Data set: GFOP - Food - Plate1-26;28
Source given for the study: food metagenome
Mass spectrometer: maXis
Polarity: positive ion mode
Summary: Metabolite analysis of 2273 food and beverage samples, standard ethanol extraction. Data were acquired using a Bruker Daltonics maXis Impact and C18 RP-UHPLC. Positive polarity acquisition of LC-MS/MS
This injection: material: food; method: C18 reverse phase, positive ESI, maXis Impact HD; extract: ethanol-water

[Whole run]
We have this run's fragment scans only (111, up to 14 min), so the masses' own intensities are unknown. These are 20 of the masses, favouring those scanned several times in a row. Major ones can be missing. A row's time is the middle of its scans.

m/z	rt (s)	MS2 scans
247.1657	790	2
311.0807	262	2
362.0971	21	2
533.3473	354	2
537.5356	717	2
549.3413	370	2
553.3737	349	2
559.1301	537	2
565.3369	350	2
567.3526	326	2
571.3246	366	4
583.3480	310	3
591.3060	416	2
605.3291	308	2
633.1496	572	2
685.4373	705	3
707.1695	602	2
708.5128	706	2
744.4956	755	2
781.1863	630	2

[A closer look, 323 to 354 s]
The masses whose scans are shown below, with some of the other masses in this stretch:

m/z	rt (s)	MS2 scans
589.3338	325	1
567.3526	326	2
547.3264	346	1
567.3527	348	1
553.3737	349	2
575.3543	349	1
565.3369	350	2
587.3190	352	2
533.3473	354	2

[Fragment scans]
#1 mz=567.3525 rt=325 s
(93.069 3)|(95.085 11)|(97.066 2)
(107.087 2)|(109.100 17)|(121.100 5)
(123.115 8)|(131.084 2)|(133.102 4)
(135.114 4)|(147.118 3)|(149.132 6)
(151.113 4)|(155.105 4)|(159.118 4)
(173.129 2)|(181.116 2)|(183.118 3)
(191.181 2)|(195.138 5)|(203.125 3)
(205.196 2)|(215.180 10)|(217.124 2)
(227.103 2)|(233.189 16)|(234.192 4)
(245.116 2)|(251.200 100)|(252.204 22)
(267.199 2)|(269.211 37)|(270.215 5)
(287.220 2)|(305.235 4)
Tentative composition C31H51O9+. Estimated probability 0.69.
Peak assignments:
95.085: C7H11+
109.100: C8H13+
121.100: C9H13+
133.102: C10H13+
149.132: C11H17+
195.138: C12H19O2+
215.180: C16H23+
233.189: C16H25O+
251.200: C16H27O2+
269.211: C16H29O3+
Possible structures for C31H50O9 [M+H]+ (probability):
CC1(CO)C2CC3(C(C=O)CCC13)C(OC(=O)CCCCCCCC(O)C(O)CCCCCCO)C=C2C(=O)O: 18%
none of these: 82%

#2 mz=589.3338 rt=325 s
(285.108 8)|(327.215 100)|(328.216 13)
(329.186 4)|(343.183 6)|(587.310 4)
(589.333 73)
Tentatively CC1(CO)C2CC3(C(C=O)CCC13)C(OC(=O)CCCCCCCC(O)C(O)CCCCCCO)C=C2C(=O)O or a related isomer (C31H50O9, [M+Na]+). Estimated probability 0.55.
Peak assignments:
285.108: C15H18NaO4+
589.333: precursor

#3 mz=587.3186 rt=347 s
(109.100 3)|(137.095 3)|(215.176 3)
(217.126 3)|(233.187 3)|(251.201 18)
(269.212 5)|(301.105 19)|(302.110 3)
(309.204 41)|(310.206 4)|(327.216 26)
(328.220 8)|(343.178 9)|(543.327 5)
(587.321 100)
Tentative composition C31H48NaO9+. This ion alone may not settle the call. Estimated probability 0.84.
Peak assignments:
137.095: C9H13O+
233.187: C14H26NaO+
251.201: C16H27O2+
269.212: C16H29O3+
543.327: C30H48NaO7+
587.321: precursor

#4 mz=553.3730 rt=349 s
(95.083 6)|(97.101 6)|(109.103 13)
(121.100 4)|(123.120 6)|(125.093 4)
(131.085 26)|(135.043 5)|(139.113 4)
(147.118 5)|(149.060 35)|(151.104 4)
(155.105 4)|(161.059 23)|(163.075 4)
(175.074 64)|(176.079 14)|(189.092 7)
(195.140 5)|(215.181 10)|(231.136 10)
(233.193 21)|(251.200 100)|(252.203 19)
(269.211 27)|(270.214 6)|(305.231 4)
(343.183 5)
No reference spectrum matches. No formula scored well. Low-mass fragments fit 131.085 C10H11+, 97.101 C7H13+.

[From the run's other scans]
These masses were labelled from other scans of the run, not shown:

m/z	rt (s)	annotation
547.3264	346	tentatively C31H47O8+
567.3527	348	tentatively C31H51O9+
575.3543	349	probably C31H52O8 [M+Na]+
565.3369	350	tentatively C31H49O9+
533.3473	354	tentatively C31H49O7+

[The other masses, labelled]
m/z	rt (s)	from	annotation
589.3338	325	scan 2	tentatively CC1(CO)C2CC3(C(C=O)CCC13)C(OC(=O)CCCCCCCC(O)C(O)CCCCCCO)C=C2C(=O)O or an isomer, C31H50O9 [M+Na]+
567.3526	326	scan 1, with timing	probably [M+H]+ of the molecule that gives 589.3338 (C31H50O9)
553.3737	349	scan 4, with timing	probably [M+H]+ of the molecule that gives 575.3543 (C31H52O8)
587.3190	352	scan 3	tentatively C31H48NaO9+

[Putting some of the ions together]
- At 325 s, 2 masses probably come from one molecule, tentatively CC1(CO)C2CC3(C(C=O)CCC13)C(OC(=O)CCCCCCCC(O)C(O)CCCCCCO)C=C2C(=O)O or an isomer (C31H50O9): 589.3338 [M+Na]+ and 567.3526 [M+H]+.
- At 349 s, 2 masses probably come from one molecule, C31H52O8: 575.3543 [M+Na]+ and 553.3737 [M+H]+.